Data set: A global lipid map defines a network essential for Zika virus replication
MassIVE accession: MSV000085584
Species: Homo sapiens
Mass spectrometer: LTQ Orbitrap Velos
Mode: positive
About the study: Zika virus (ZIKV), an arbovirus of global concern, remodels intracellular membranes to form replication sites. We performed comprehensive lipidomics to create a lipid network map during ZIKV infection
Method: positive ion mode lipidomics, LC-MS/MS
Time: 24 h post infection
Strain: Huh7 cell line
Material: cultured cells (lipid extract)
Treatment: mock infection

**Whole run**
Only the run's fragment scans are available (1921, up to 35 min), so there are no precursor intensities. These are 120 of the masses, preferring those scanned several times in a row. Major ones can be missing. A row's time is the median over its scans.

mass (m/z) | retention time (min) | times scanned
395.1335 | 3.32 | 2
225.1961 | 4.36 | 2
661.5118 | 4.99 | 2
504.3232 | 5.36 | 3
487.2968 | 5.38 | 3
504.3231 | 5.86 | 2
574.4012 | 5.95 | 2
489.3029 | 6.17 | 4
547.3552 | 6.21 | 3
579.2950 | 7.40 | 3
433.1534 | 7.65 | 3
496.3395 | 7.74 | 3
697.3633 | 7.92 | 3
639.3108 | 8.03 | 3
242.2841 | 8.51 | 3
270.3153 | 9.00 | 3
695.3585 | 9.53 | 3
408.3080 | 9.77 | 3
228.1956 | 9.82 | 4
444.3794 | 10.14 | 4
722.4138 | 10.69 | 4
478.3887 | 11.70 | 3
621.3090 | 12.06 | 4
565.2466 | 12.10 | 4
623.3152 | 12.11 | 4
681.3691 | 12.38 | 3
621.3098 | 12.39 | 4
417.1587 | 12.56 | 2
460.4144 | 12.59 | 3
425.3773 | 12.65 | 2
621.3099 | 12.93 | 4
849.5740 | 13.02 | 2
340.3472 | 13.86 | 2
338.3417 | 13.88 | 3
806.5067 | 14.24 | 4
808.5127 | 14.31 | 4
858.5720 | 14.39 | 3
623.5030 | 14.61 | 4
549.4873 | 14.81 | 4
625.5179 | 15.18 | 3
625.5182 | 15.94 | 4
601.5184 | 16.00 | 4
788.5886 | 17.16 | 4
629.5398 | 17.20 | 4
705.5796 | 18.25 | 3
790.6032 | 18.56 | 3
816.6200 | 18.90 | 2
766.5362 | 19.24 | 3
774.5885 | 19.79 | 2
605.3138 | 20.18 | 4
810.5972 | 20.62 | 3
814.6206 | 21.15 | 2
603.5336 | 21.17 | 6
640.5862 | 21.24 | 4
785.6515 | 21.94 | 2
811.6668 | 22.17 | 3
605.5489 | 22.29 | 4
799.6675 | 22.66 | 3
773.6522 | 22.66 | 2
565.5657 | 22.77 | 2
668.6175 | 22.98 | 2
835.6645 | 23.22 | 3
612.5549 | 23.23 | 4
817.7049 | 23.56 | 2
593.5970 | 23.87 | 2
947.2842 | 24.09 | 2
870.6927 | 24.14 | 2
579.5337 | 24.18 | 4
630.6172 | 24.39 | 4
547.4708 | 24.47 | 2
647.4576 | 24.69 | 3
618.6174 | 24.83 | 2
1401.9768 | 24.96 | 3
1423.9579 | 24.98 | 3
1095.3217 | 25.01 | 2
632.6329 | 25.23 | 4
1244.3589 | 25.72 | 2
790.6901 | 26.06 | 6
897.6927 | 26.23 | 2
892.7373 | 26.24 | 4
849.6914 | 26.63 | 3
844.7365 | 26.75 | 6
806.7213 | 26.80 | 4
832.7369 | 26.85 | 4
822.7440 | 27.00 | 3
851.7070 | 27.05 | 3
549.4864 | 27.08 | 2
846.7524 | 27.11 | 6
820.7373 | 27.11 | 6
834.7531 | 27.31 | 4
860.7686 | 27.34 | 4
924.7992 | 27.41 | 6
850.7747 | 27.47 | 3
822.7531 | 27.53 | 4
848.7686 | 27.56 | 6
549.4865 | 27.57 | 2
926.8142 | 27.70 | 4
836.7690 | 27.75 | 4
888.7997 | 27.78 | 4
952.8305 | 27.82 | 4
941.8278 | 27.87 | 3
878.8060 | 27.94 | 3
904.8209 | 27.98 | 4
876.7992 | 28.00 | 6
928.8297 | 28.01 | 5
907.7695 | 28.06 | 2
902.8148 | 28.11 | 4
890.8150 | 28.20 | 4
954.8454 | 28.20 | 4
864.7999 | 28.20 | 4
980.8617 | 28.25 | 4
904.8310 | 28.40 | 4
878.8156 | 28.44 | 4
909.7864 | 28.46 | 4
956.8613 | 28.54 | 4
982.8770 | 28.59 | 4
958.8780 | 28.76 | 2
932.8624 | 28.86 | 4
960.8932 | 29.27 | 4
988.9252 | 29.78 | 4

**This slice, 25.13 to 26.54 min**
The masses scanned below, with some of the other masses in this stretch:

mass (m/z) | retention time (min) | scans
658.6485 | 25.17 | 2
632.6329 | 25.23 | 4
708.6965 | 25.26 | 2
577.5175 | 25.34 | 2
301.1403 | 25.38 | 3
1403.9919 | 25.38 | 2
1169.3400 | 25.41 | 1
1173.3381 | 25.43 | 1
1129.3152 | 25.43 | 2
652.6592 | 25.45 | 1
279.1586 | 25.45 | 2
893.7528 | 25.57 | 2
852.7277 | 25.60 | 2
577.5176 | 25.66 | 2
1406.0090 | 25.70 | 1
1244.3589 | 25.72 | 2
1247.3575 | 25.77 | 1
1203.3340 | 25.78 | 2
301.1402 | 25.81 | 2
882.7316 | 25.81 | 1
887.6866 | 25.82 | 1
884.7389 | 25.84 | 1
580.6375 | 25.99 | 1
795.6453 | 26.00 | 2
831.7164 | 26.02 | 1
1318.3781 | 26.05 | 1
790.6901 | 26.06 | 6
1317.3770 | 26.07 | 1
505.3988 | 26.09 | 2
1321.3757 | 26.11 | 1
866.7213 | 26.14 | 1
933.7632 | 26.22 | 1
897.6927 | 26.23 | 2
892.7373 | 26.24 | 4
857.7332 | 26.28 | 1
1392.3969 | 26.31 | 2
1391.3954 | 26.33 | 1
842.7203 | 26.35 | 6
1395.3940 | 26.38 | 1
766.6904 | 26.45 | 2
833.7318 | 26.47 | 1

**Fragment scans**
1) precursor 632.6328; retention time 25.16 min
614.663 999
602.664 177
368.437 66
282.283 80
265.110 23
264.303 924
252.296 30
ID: The ion is C42H82NO2+. This scan alone may not settle the call. Some main peaks are unassigned, so the spectrum may be mixed.

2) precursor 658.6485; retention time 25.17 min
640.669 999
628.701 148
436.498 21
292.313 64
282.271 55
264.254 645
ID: The ion is C44H84NO2+. This scan alone may not settle the call. Some main peaks are unassigned, so the spectrum may be mixed.

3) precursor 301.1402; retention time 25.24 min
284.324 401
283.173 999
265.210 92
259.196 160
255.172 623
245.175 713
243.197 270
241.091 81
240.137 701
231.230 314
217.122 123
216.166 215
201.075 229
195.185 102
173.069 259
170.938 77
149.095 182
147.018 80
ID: Tentative composition C16H22NaO4+. This scan alone may not settle the call.

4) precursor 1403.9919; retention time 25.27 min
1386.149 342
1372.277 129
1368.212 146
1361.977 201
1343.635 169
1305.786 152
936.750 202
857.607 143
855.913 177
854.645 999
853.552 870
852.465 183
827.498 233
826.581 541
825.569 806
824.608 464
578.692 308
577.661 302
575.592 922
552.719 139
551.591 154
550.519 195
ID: Tentative composition C77H145O17P2+. Another ion of the same compound would help confirm this. Some main peaks are unassigned, so the spectrum may be mixed.

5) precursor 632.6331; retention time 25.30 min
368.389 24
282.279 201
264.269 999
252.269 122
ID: Cer 18:1;O2/24:0, C42H83NO3, [M+H-H2O]+; ceramide by its class-specific fragments.
Peak assignments: 252.269: C17H34N+; 264.269: C18H34N+; 282.279: C18H36NO+

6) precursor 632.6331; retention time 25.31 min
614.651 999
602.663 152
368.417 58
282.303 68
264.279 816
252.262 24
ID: The ion is C42H82NO2+. This scan alone may not settle the call. Some main peaks are unassigned, so the spectrum may be mixed.

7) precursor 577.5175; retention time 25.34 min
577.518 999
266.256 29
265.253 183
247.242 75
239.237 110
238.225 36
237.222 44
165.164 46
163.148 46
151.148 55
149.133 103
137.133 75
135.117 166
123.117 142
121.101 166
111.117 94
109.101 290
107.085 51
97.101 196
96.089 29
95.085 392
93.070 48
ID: The ion is C37H69O4+. Estimated probability 1.00.
Peak assignments: 93.070: C7H9+; 95.085: C7H11+; 97.101: C7H13+; 107.085: C8H11+; 109.101: C8H13+; 111.117: C8H15+; 121.101: C9H13+; 123.117: C9H15+; 135.117: C10H15+; 137.133: C10H17+; 149.133: C11H17+; 151.148: C11H19+; 163.148: C12H19+; 165.164: C12H21+; 237.222: C16H29O+; 239.237: C16H31O+; 247.242: C18H31+; 265.253: C18H33O+; 577.518: C37H69O4+ precursor

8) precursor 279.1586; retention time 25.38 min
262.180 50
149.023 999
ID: C16H23O4+; most likely C16H22O4 as [M+H]+. No structure assigned. Estimated probability 0.92. Likely class: Benzene and substituted derivatives.
Peak assignments: 149.023: C8H5O3+
Candidates for C16H22O4 [M+H]+, with the chance of each: Dibutyl phthalate, CCCCOC(=O)c1ccccc1C(=O)OCCCC (0.29); Diisobutyl phthalate, CC(C)COC(=O)c1ccccc1C(=O)OCC(C)C (0.08); Octyl hydrogen phthalate, CCCCCCCCOC(=O)c1ccccc1C(=O)O (0.06); MEHP, CCCCC(CC)COC(=O)c1ccccc1C(=O)O (0.06); something else (0.51)

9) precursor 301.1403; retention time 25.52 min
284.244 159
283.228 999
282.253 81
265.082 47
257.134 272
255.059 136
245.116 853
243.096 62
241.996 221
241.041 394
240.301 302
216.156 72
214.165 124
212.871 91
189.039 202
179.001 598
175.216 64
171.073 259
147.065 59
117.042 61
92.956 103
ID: Tentative composition C16H22NaO4+. This scan alone may not settle the call.

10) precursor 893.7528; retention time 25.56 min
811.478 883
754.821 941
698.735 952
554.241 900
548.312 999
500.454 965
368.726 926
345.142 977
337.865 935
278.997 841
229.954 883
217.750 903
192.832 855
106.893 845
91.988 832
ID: The ion is C53H101N2O8+. Another ion of the same compound would help confirm this.

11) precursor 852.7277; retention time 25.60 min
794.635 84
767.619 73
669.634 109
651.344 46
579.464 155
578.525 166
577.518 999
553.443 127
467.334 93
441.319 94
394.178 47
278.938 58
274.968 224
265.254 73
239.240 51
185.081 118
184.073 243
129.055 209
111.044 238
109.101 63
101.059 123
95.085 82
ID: Tentative composition C51H98NO8+.
Peak assignments: 95.085: C7H11+; 101.059: C5H9O2+; 109.101: C8H13+; 111.044: C6H7O2+; 129.055: C6H9O3+; 185.081: C9H13O4+; 441.319: C25H45O6+; 577.518: C37H69O4+

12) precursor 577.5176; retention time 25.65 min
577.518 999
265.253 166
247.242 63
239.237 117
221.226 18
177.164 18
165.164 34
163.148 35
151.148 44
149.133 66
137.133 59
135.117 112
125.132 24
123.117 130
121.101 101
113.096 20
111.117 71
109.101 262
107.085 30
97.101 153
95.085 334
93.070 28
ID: The ion is C37H69O4+. Estimated probability 1.00. Likely class: Glycerolipids.
Peak assignments: 93.070: C7H9+; 95.085: C7H11+; 97.101: C7H13+; 107.085: C8H11+; 109.101: C8H13+; 111.117: C8H15+; 113.096: C7H13O+; 121.101: C9H13+; 123.117: C9H15+; 125.132: C9H17+; 135.117: C10H15+; 137.133: C10H17+; 149.133: C11H17+; 151.148: C11H19+; 163.148: C12H19+; 165.164: C12H21+; 177.164: C13H21+; 221.226: C16H29+; 239.237: C16H31O+; 247.242: C18H31+; 265.253: C18H33O+; 577.518: C37H69O4+ precursor

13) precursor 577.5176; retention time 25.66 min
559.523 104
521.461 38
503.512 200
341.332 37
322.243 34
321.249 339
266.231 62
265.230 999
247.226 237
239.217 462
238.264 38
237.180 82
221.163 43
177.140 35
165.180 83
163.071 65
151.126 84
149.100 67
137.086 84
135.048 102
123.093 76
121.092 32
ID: The ion is C37H69O4+. This scan alone may not settle the call.

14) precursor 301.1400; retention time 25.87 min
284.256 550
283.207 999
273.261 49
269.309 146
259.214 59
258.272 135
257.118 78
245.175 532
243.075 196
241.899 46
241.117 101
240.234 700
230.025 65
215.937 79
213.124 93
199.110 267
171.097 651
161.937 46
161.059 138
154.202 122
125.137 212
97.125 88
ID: Tentative composition C16H22NaO4+. This scan alone may not settle the call.

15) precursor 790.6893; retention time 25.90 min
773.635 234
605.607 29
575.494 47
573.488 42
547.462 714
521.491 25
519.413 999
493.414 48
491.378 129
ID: The ion is C49H92NO6+. This scan alone may not settle the call. Some main peaks are unassigned, so the spectrum may be mixed.

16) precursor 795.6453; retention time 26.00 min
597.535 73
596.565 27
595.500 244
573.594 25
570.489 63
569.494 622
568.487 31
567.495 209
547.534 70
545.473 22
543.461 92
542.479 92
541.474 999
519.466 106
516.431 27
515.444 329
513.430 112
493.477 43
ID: The ion is C49H88NaO6+. This scan alone may not settle the call.

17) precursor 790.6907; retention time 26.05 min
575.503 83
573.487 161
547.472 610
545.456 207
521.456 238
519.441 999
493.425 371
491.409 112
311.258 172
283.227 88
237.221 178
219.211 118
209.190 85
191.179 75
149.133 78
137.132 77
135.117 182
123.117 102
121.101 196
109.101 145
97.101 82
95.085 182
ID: Lipid: TG 46:3 (C49H88O6, [M+NH4]+).
Peak assignments: 95.085: C7H11+; 97.101: C7H13+; 109.101: C8H13+; 121.101: C9H13+; 123.117: C9H15+; 135.117: C10H15+; 137.132: C10H17+; 149.133: C11H17+; 191.179: C14H23+; 209.190: C14H25O+; 219.211: C16H27+; 237.221: C16H29O+; 283.227: C17H31O3+; 311.258: C19H35O3+; 491.409: C31H55O4+; 493.425: C31H57O4+; 519.441: C33H59O4+; 521.456: C33H61O4+; 545.456: C35H61O4+; 547.472: C35H63O4+; 573.487: C37H65O4+; 575.503: C37H67O4+

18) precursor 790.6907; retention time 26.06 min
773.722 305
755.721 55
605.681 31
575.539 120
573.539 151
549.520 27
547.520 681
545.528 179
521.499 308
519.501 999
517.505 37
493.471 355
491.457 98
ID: The ion is C49H92NO6+. This scan alone may not settle the call.

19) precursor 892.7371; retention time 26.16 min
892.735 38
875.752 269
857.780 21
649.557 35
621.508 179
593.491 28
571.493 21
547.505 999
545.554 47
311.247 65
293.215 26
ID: Tentative composition C57H98NO6+.

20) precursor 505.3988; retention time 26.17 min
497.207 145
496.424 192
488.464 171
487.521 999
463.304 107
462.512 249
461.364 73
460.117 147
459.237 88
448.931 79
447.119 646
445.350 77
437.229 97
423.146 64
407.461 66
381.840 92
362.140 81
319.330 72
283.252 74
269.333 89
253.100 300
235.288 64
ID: The ion is C30H53N2O4+. This scan alone may not settle the call. Some main peaks are unassigned, so the spectrum may be mixed.

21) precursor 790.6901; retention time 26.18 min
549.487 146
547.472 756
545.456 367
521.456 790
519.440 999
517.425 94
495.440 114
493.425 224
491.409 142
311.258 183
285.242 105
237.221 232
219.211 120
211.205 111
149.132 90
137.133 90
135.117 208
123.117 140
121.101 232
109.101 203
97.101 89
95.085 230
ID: Lipid: TG 46:3 (C49H88O6, [M+NH4]+).
Peak assignments: 95.085: C7H11+; 97.101: C7H13+; 109.101: C8H13+; 121.101: C9H13+; 123.117: C9H15+; 135.117: C10H15+; 137.133: C10H17+; 149.132: C11H17+; 211.205: C14H27O+; 219.211: C16H27+; 237.221: C16H29O+; 285.242: C17H33O3+; 311.258: C19H35O3+; 491.409: C31H55O4+; 493.425: C31H57O4+; 495.440: C31H59O4+; 517.425: C33H57O4+; 519.440: C33H59O4+; 521.456: C33H61O4+; 545.456: C35H61O4+; 547.472: C35H63O4+; 549.487: C35H65O4+

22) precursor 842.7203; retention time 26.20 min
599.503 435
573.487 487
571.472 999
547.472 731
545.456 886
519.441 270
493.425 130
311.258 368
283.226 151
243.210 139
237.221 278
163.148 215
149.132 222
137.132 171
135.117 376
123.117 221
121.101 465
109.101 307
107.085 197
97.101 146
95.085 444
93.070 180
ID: triacylglycerol; TG 50:5; C53H92O6; [M+NH4]+.
Peak assignments: 93.070: C7H9+; 95.085: C7H11+; 97.101: C7H13+; 107.085: C8H11+; 109.101: C8H13+; 121.101: C9H13+; 123.117: C9H15+; 135.117: C10H15+; 137.132: C10H17+; 149.132: C11H17+; 163.148: C12H19+; 237.221: C16H29O+; 243.210: C18H27+; 283.226: C17H31O3+; 311.258: C19H35O3+; 493.425: C31H57O4+; 519.441: C33H59O4+; 545.456: C35H61O4+; 547.472: C35H63O4+; 571.472: C37H63O4+; 573.487: C37H65O4+; 599.503: C39H67O4+

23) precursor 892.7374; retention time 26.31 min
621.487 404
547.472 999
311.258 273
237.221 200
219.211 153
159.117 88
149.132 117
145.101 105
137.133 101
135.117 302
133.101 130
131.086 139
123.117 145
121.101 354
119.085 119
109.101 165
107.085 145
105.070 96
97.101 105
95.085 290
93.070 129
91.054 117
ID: [M+NH4]+ of TG 54:8, C57H94O6 (rule-based lipid annotation).
Peak assignments: 91.054: C7H7+; 93.070: C7H9+; 95.085: C7H11+; 97.101: C7H13+; 105.070: C8H9+; 107.085: C8H11+; 109.101: C8H13+; 119.085: C9H11+; 121.101: C9H13+; 123.117: C9H15+; 131.086: C10H11+; 133.101: C10H13+; 135.117: C10H15+; 137.133: C10H17+; 145.101: C11H13+; 149.132: C11H17+; 159.117: C12H15+; 219.211: C16H27+; 237.221: C16H29O+; 311.258: C19H35O3+; 547.472: C35H63O4+; 621.487: C41H65O4+

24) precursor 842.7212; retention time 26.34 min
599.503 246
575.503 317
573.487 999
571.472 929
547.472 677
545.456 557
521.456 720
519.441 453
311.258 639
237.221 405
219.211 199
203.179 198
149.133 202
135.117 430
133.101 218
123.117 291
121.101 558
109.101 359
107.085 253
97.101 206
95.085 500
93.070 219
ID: triacylglycerol; TG 50:5; C53H92O6; [M+NH4]+.
Peak assignments: 93.070: C7H9+; 95.085: C7H11+; 97.101: C7H13+; 107.085: C8H11+; 109.101: C8H13+; 121.101: C9H13+; 123.117: C9H15+; 133.101: C10H13+; 135.117: C10H15+; 149.133: C11H17+; 203.179: C15H23+; 219.211: C16H27+; 237.221: C16H29O+; 311.258: C19H35O3+; 519.441: C33H59O4+; 521.456: C33H61O4+; 545.456: C35H61O4+; 547.472: C35H63O4+; 571.472: C37H63O4+; 573.487: C37H65O4+; 575.503: C37H67O4+; 599.503: C39H67O4+

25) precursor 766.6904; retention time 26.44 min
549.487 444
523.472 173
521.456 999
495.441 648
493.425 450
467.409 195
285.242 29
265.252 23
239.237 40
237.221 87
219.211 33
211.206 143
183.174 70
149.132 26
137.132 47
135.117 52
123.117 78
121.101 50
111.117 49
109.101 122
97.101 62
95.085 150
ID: Lipid: TG 44:1 (C47H88O6, [M+NH4]+).
Peak assignments: 95.085: C7H11+; 97.101: C7H13+; 109.101: C8H13+; 111.117: C8H15+; 121.101: C9H13+; 123.117: C9H15+; 135.117: C10H15+; 137.132: C10H17+; 183.174: C12H23O+; 211.206: C14H27O+; 237.221: C16H29O+; 239.237: C16H31O+; 467.409: C29H55O4+; 493.425: C31H57O4+; 495.441: C31H59O4+; 521.456: C33H61O4+; 523.472: C33H63O4+; 549.487: C35H65O4+

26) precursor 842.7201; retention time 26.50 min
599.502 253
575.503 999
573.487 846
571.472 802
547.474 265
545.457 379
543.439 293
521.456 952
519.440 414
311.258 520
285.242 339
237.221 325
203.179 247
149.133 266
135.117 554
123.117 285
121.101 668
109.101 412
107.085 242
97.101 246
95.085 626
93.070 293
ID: [M+NH4]+ of TG 50:5, C53H92O6 (rule-based lipid annotation).
Peak assignments: 93.070: C7H9+; 95.085: C7H11+; 97.101: C7H13+; 107.085: C8H11+; 109.101: C8H13+; 121.101: C9H13+; 123.117: C9H15+; 135.117: C10H15+; 149.133: C11H17+; 203.179: C15H23+; 237.221: C16H29O+; 285.242: C17H33O3+; 311.258: C19H35O3+; 519.440: C33H59O4+; 521.456: C33H61O4+; 543.439: C35H59O4+; 545.457: C35H61O4+; 547.474: C35H63O4+; 571.472: C37H63O4+; 573.487: C37H65O4+; 575.503: C37H67O4+; 599.502: C39H67O4+

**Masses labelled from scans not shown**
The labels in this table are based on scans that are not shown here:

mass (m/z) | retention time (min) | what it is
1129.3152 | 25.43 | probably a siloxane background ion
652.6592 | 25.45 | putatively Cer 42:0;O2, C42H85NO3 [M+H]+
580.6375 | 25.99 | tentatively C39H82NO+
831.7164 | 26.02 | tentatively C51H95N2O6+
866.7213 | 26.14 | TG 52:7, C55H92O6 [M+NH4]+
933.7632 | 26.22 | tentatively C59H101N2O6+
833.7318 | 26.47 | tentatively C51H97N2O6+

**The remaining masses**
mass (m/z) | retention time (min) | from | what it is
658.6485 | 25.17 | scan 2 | probably C44H84NO2+ (the spectrum may be mixed)
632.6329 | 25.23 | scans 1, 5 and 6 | Cer 18:1;O2/24:0, C42H83NO3 [M+H-H2O]+
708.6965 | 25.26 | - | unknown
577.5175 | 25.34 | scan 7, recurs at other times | C37H69O4+ (perhaps background, or a peak's tail)
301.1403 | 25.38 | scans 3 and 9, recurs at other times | tentatively C16H22NaO4+ (perhaps background, or a peak's tail)
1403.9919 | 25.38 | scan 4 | tentatively C77H145O17P2+ (the spectrum may be mixed)
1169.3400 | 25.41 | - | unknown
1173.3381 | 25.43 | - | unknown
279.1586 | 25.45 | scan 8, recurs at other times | probably C16H22O4 [M+H]+ (perhaps background, or a peak's tail)
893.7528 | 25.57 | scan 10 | probably C53H101N2O8+
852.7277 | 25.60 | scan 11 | tentatively C51H98NO8+
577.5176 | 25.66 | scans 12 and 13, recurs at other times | C37H69O4+ (perhaps background, or a peak's tail)
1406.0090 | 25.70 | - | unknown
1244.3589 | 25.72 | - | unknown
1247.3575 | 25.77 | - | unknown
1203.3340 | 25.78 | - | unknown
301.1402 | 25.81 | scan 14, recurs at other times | tentatively C16H22NaO4+ (perhaps background, or a peak's tail)
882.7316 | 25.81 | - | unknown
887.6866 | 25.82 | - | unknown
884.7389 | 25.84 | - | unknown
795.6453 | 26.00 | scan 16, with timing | probably [M+Na]+ of the molecule that gives 790.6901 (TG 46:3)
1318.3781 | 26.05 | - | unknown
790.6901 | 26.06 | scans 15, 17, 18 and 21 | TG 46:3, C49H88O6 [M+NH4]+
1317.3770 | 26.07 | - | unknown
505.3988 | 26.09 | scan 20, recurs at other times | probably C30H53N2O4+ (the spectrum may be mixed) (perhaps background, or a peak's tail)
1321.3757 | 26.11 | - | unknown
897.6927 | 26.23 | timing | probably [M+Na]+ of the molecule that gives 892.7373 (TG 54:8)
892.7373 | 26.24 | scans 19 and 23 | TG 54:8, C57H94O6 [M+NH4]+
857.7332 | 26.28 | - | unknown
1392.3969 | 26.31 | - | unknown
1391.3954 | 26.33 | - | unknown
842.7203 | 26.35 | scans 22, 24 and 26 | TG 50:5, C53H92O6 [M+NH4]+
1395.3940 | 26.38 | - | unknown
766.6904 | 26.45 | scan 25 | TG 44:1, C47H88O6 [M+NH4]+

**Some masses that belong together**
- At 26.06 min, 2 masses probably come from one molecule, TG 46:3 (C49H88O6): 790.6901 [M+NH4]+ and 795.6453 [M+Na]+.
- At 26.24 min, 2 masses probably come from one molecule, TG 54:8 (C57H94O6): 892.7373 [M+NH4]+ and 897.6927 [M+Na]+.